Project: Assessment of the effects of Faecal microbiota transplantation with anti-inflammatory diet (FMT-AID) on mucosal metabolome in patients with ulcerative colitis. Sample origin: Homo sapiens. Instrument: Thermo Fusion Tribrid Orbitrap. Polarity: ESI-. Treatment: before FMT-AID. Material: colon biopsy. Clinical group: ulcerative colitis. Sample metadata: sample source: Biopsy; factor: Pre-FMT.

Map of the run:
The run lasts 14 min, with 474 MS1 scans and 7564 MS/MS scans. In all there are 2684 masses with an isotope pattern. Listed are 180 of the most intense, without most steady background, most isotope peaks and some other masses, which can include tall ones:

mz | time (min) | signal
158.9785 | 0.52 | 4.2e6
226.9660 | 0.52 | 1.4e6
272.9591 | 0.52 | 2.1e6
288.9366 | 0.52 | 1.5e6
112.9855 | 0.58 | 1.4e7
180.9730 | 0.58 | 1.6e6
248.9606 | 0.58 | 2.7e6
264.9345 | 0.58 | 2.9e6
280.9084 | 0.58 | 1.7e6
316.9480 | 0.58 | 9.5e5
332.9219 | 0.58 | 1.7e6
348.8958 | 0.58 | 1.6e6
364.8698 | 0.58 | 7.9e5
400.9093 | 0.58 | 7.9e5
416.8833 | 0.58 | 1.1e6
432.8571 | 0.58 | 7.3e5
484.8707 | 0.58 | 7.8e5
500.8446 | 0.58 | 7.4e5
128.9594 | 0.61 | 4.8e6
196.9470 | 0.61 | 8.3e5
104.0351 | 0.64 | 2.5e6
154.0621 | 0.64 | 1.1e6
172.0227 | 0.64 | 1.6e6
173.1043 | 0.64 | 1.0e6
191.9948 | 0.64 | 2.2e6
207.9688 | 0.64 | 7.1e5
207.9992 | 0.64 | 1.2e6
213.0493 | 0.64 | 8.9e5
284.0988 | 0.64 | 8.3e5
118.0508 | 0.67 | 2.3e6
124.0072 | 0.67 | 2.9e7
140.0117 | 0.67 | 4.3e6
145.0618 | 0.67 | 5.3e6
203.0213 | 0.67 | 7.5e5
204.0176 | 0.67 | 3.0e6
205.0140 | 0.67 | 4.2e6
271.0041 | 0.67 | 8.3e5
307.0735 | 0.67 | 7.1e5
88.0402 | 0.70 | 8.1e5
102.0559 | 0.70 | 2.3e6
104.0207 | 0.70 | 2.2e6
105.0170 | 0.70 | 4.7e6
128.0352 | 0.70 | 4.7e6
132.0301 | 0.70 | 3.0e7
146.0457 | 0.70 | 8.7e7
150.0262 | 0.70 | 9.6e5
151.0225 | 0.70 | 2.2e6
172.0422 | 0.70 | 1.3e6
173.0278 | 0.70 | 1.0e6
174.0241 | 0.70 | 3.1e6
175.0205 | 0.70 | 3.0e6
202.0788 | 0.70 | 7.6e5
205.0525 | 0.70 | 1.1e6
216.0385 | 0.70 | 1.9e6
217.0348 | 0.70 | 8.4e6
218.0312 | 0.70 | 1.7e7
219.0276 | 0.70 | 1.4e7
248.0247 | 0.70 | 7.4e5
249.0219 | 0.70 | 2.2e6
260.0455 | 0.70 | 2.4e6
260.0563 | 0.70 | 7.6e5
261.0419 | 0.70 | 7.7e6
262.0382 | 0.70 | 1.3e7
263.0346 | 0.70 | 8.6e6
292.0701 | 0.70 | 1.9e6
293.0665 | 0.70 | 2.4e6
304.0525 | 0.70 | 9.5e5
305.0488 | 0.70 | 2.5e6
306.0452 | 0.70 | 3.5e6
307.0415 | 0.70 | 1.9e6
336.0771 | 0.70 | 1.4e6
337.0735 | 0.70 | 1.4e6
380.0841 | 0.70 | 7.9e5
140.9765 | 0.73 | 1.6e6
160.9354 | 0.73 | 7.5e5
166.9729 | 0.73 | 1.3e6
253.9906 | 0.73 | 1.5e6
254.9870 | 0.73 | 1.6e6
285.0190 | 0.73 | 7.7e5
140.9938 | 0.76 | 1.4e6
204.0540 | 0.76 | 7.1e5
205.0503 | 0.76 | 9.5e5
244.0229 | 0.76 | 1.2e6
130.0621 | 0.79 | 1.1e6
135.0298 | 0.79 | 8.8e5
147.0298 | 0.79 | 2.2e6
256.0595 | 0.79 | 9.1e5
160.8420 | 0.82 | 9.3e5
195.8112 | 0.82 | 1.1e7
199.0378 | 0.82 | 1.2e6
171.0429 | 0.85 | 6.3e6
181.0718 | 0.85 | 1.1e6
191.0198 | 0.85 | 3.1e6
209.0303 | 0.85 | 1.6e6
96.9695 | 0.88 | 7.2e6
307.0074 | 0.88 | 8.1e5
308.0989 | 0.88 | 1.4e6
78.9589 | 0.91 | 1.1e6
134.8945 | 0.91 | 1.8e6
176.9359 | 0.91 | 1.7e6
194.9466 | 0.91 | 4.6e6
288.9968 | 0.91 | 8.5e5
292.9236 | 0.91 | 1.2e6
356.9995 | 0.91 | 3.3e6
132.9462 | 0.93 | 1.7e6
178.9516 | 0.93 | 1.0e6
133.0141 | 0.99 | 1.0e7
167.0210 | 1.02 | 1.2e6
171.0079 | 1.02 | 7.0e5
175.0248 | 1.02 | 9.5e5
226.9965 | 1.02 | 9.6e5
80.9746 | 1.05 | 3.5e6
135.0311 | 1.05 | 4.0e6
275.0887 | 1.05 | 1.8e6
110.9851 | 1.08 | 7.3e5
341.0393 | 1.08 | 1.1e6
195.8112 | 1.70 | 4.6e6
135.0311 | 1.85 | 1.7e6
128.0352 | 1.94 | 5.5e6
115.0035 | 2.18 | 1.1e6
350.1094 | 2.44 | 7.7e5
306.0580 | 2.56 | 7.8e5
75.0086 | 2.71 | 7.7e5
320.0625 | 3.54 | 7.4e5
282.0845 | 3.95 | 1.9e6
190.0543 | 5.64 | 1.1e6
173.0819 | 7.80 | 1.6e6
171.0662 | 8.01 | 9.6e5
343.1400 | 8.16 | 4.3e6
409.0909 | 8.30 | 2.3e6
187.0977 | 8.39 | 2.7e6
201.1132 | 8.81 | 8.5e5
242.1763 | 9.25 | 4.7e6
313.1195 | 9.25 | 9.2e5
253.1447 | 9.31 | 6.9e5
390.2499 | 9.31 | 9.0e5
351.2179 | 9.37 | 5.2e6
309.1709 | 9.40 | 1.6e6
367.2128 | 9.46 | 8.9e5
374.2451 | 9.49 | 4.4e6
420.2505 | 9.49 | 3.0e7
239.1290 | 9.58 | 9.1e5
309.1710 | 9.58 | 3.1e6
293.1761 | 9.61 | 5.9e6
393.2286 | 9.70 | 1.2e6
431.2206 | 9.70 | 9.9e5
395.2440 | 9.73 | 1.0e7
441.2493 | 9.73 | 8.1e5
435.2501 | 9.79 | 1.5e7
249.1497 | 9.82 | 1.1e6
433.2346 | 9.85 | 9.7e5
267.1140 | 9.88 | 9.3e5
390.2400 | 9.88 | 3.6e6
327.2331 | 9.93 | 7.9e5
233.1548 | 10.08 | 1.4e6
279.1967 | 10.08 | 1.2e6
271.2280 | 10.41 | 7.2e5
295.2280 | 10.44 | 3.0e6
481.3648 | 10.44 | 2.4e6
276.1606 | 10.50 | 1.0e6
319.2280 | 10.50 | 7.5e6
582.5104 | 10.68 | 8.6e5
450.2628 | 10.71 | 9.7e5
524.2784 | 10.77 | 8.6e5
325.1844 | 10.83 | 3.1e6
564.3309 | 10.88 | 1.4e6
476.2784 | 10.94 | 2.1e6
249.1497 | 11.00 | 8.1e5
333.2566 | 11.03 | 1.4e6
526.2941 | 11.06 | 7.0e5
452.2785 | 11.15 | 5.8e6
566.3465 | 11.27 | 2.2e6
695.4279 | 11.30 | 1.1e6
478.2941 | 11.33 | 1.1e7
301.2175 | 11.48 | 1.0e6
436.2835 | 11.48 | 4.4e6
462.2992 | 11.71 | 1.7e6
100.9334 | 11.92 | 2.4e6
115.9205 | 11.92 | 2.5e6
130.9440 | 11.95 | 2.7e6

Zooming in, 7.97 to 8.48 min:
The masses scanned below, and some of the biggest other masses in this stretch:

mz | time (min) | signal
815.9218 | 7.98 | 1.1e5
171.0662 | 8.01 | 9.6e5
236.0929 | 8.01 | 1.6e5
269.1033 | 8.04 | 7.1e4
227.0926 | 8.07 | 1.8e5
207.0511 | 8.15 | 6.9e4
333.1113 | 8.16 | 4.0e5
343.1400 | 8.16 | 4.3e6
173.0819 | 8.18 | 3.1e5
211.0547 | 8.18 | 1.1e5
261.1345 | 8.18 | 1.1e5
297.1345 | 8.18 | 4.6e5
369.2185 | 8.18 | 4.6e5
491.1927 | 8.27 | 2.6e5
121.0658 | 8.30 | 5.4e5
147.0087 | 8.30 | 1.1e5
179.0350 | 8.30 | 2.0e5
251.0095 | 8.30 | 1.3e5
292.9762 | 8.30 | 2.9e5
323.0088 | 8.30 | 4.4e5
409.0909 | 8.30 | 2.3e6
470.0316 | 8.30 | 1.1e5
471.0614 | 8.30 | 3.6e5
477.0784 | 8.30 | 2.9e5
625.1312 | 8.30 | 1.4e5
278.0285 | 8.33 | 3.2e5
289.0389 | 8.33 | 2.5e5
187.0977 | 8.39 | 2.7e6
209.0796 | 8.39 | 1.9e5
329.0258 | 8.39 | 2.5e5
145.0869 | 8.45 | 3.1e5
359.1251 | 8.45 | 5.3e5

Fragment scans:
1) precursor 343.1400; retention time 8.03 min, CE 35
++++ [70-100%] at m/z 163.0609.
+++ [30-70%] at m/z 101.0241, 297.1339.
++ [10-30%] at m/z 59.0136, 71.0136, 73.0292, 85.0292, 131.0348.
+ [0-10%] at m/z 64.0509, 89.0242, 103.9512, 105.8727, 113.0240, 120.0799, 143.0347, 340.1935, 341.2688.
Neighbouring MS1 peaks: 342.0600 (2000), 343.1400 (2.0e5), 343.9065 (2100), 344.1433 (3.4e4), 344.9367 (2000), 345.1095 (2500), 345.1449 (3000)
Level 3: related to the [M+HCOO]- ion of 2-Phenylethyl D-rutinoside, CC1OC(OCC2OC(OCCc3ccccc3)C(O)C(O)C2O)C(O)C(O)C1O, with -C5H8O4 (-132.0423 Da). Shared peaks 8, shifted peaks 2. Ion C16H23O8-, neutral C15H22O6. Treat the relationship as a lead only.
Peaks: 59.0136 C2H3O2-; 71.0136 C3H3O2-; 73.0292 C3H5O2-; 85.0292 C4H5O2-; 89.0242 C3H5O3-; 101.0241 C4H5O3-; 113.0240 C5H5O3-; 131.0348 C5H7O4-; 143.0347 C6H7O4-; 163.0609 C6H11O5-; 297.1339 C15H21O6- (loss of CH2O2)

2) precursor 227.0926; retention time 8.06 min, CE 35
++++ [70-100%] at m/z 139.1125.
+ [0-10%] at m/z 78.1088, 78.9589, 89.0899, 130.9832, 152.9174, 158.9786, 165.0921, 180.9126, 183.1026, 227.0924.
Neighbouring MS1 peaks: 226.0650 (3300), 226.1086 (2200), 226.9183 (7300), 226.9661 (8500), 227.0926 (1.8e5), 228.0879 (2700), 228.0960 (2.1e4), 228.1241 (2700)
C11H15O5-; most likely C11H16O5 as [M-H]-. No structure assigned.
Peaks: 139.1125 C9H15O- (loss of C2O4); 165.0921 C10H13O2- (loss of CH2O3); 183.1026 C10H15O3- (loss of CO2); 227.0924 C11H15O5- precursor

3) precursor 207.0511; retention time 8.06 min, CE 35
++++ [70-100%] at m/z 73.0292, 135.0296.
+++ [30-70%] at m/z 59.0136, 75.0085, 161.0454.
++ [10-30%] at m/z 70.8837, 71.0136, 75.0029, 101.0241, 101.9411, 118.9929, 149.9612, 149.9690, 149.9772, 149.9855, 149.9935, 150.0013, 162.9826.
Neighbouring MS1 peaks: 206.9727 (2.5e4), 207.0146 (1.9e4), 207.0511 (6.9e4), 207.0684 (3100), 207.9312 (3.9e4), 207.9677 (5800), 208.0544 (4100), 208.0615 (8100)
The ion is C7H11O7-.
Peaks: 59.0136 C2H3O2-; 71.0136 C3H3O2-; 73.0292 C3H5O2-; 75.0085 C2H3O3-; 101.0241 C4H5O3-; 135.0296 C4H7O5- (loss of C3H4O2); 161.0454 C6H9O5- (loss of CH2O2)

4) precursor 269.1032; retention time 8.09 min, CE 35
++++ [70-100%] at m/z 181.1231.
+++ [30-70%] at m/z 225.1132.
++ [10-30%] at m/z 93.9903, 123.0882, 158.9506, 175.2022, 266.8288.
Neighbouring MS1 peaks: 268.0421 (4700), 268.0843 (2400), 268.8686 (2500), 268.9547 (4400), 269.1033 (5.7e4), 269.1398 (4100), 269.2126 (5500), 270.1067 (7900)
The ion is C13H17O6-.
Peaks: 181.1231 C11H17O2- (loss of C2O4); 225.1132 C12H17O4- (loss of CO2)

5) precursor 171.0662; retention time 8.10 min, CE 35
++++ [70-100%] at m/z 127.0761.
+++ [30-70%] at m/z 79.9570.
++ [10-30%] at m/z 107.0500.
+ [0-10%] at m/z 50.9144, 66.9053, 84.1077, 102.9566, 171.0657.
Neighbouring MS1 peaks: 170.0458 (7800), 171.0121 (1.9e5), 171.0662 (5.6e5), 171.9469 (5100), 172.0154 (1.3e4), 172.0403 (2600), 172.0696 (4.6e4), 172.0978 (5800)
C8H11O4-; most likely C8H12O4 as [M-H]-. No structure assigned.
Peaks: 107.0500 C7H7O- (loss of CH2O2 + H2O); 127.0761 C7H11O2- (loss of CO2); 171.0657 C8H11O4- precursor
Structure candidates for C8H12O4 [M-H]-, most likely first: 1,4-Cyclohexanedicarboxylic acid, O=C(O)C1CCC(C(=O)O)CC1: 23%; 1,2-Cyclohexanedicarboxylic acid, O=C(O)C1CCCCC1C(=O)O: 7%; 1,3-Cyclohexanedicarboxylic acid, O=C(O)C1CCCC(C(=O)O)C1: 6%; cyclohexane-1,1-dicarboxylic acid, O=C(O)C1(C(=O)O)CCCCC1: 3%; not listed: 61%

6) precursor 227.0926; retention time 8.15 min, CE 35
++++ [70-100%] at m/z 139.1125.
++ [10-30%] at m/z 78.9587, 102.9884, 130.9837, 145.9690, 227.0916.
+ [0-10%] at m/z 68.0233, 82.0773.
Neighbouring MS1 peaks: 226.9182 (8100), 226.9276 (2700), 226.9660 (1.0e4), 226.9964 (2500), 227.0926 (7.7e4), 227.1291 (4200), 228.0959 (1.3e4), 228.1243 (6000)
C11H15O5-; most likely C11H16O5 as [M-H]-. No structure assigned.
Peaks: 139.1125 C9H15O- (loss of C2O4); 227.0916 C11H15O5- precursor

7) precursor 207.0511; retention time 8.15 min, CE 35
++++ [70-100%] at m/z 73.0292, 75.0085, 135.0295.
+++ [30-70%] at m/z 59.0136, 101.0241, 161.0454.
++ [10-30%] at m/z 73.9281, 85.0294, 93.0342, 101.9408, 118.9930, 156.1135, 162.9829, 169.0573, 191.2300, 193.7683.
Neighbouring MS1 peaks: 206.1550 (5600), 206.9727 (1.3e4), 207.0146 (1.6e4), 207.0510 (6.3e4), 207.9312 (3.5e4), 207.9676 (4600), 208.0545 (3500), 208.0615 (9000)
The ion is C7H11O7-. Likely class: Organooxygen compounds.
Peaks: 59.0136 C2H3O2-; 73.0292 C3H5O2-; 75.0085 C2H3O3-; 85.0294 C4H5O2-; 93.0342 C6H5O-; 101.0241 C4H5O3-; 135.0295 C4H7O5- (loss of C3H4O2); 161.0454 C6H9O5- (loss of CH2O2)

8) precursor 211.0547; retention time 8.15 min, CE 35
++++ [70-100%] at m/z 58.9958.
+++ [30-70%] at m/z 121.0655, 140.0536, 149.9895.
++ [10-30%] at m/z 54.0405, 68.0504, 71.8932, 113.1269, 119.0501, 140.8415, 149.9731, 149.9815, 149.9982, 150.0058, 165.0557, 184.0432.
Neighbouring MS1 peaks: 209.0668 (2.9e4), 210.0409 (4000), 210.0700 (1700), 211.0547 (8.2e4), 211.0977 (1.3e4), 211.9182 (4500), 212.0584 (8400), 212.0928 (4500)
C9H11N2O2S-; most likely C9H12N2O2S as [M-H]-. No structure assigned. Likely class: Carboxylic acids and derivatives.
Peaks: 58.9958 C2H3S-; 68.0504 C4H6N-; 119.0501 C8H7O- (loss of CH4N2OS); 121.0655 C8H9O- (loss of CH2N2OS); 140.0536 C7H10NS- (loss of C2HNO2); 184.0432 C8H10NO2S- (loss of HCN)

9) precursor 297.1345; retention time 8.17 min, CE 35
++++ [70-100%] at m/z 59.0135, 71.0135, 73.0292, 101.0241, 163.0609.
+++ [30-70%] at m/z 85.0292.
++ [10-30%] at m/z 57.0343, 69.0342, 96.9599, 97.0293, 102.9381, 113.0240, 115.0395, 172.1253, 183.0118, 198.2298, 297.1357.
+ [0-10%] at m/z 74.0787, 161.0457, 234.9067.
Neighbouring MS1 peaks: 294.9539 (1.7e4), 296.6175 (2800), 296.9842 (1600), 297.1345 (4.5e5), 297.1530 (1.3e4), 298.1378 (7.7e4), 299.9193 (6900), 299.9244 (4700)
Elutes with scan 1, and the two masses fit one molecule, C15H22O6, as [M+HCOO]- there and [M-H]- here. The ion is then C15H21O6-.
Peaks: 57.0343 C3H5O-; 59.0135 C2H3O2-; 69.0342 C4H5O-; 71.0135 C3H3O2-; 73.0292 C3H5O2-; 85.0292 C4H5O2-; 97.0293 C5H5O2-; 101.0241 C4H5O3-; 113.0240 C5H5O3-; 115.0395 C5H7O3-; 161.0457 C6H9O5-; 163.0609 C6H11O5-; 172.1253 C13H16-•; 297.1357 C15H21O6- precursor

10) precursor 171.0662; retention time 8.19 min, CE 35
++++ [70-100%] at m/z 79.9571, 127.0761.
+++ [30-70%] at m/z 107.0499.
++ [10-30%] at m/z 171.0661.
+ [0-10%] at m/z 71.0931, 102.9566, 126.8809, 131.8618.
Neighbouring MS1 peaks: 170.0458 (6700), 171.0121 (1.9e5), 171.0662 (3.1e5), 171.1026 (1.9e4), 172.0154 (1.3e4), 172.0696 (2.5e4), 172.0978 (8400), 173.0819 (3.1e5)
C8H11O4-; most likely C8H12O4 as [M-H]-. No structure assigned.
Peaks: 107.0499 C7H7O- (loss of CH2O2 + H2O); 127.0761 C7H11O2- (loss of CO2); 171.0661 C8H11O4- precursor
Structure candidates for C8H12O4 [M-H]-, most likely first: 1,4-Cyclohexanedicarboxylic acid, O=C(O)C1CCC(C(=O)O)CC1: 23%; 1,2-Cyclohexanedicarboxylic acid, O=C(O)C1CCCCC1C(=O)O: 7%; 1,3-Cyclohexanedicarboxylic acid, O=C(O)C1CCCC(C(=O)O)C1: 6%; cyclohexane-1,1-dicarboxylic acid, O=C(O)C1(C(=O)O)CCCCC1: 3%; not listed: 61%

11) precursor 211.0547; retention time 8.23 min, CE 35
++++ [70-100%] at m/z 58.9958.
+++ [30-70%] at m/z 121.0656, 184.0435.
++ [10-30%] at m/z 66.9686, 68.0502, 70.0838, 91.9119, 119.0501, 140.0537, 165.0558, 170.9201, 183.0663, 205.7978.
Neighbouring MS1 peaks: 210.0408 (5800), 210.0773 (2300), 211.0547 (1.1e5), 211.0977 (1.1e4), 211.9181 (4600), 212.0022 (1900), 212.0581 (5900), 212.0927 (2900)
C9H11N2O2S-; most likely C9H12N2O2S as [M-H]-. No structure assigned. Likely class: Carboxylic acids and derivatives.
Peaks: 58.9958 C2H3S-; 68.0502 C4H6N-; 119.0501 C8H7O- (loss of CH4N2OS); 121.0656 C8H9O- (loss of CH2N2OS); 140.0537 C7H10NS- (loss of C2HNO2); 184.0435 C8H10NO2S- (loss of HCN)

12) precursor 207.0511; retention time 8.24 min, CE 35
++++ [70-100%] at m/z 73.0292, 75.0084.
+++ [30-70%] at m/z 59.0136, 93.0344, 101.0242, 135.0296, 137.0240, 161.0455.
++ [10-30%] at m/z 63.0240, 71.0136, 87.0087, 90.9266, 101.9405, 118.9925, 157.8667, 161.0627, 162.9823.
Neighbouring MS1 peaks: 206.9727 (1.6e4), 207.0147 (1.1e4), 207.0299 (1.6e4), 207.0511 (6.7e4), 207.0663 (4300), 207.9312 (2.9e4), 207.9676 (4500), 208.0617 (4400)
The ion is C7H11O7-.
Peaks: 59.0136 C2H3O2-; 63.0240 C5H3-; 71.0136 C3H3O2-; 73.0292 C3H5O2-; 75.0084 C2H3O3-; 87.0087 C3H3O3-; 93.0344 C6H5O-; 101.0242 C4H5O3-; 135.0296 C4H7O5- (loss of C3H4O2); 161.0455 C6H9O5- (loss of CH2O2)

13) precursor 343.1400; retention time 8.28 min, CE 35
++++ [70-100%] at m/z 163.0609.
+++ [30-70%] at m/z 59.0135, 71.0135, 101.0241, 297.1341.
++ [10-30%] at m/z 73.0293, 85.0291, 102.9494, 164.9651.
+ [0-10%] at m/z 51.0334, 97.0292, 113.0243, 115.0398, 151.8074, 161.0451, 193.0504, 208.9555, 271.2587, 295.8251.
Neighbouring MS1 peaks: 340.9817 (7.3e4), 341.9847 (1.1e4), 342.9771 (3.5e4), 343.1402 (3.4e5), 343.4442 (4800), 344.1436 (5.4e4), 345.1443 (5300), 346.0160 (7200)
The ion is C16H23O8-.
Peaks: 59.0135 C2H3O2-; 71.0135 C3H3O2-; 73.0293 C3H5O2-; 85.0291 C4H5O2-; 97.0292 C5H5O2-; 101.0241 C4H5O3-; 113.0243 C5H5O3-; 115.0398 C5H7O3-; 161.0451 C6H9O5-; 163.0609 C6H11O5-; 193.0504 C10H9O4-; 297.1341 C15H21O6- (loss of CH2O2)

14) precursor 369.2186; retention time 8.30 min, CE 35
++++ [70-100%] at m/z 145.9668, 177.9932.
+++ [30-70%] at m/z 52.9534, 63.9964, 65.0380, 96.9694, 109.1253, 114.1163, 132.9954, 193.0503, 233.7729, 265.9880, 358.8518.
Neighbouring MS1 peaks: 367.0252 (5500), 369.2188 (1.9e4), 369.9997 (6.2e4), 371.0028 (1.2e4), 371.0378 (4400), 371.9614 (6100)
Tentative composition C22H29N2O3-. This scan alone may not settle the call. Some main peaks are unassigned, so the spectrum may be mixed.

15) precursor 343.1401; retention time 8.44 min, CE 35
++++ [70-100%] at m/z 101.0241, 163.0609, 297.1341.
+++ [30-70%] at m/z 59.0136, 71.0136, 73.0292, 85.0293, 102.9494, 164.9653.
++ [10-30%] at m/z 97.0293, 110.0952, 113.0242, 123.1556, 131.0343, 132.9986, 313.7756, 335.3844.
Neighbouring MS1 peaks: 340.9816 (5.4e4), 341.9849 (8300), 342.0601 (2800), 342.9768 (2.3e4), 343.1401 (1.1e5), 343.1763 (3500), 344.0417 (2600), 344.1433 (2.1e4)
The ion is C16H23O8-.
Peaks: 59.0136 C2H3O2-; 71.0136 C3H3O2-; 73.0292 C3H5O2-; 85.0293 C4H5O2-; 97.0293 C5H5O2-; 101.0241 C4H5O3-; 113.0242 C5H5O3-; 131.0343 C5H7O4-; 163.0609 C6H11O5-; 297.1341 C15H21O6- (loss of CH2O2)

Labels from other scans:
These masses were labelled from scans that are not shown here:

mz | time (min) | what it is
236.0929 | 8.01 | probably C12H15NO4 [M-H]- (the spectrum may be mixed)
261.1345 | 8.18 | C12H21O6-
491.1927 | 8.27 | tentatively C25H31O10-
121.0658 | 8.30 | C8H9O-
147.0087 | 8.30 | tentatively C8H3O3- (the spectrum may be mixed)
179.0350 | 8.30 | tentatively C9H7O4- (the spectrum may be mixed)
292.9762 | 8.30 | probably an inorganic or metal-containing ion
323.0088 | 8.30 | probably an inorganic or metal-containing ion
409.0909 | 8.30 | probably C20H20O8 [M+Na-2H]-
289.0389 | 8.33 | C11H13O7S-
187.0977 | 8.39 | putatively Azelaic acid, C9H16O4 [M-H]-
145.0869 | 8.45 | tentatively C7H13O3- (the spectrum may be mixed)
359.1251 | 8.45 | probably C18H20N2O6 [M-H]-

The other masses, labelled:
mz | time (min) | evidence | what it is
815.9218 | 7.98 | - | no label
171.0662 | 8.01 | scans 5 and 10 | probably C8H12O4 [M-H]-
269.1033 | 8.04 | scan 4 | C13H17O6-
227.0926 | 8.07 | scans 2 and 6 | probably C11H16O5 [M-H]-
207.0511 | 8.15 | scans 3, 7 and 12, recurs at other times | C7H11O7- (perhaps background, or a peak's tail)
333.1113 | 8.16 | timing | probably [M+Cl]- of the molecule that gives 343.1400 (C15H22O6)
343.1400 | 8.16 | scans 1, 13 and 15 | probably C15H22O6 [M+HCOO]-
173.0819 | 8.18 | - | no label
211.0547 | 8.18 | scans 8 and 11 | probably C9H12N2O2S [M-H]-
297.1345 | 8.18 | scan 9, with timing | probably [M-H]- of the molecule that gives 343.1400 (C15H22O6)
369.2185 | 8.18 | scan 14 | tentatively C22H29N2O3- (the spectrum may be mixed)
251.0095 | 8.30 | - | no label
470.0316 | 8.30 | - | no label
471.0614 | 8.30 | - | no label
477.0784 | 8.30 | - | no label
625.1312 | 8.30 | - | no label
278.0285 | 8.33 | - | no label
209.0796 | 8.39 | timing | probably [M+Na-2H]- of the molecule that gives 187.0977 (putatively Azelaic acid)
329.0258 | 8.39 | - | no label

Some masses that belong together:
- At 8.16 min, 3 masses probably come from one molecule, C15H22O6: 343.1400 [M+HCOO]-, 297.1345 [M-H]- and 333.1113 [M+Cl]-.
- At 8.39 min, 2 masses probably come from one molecule, putatively Azelaic acid (C9H16O4): 187.0977 [M-H]- and 209.0796 [M+Na-2H]-.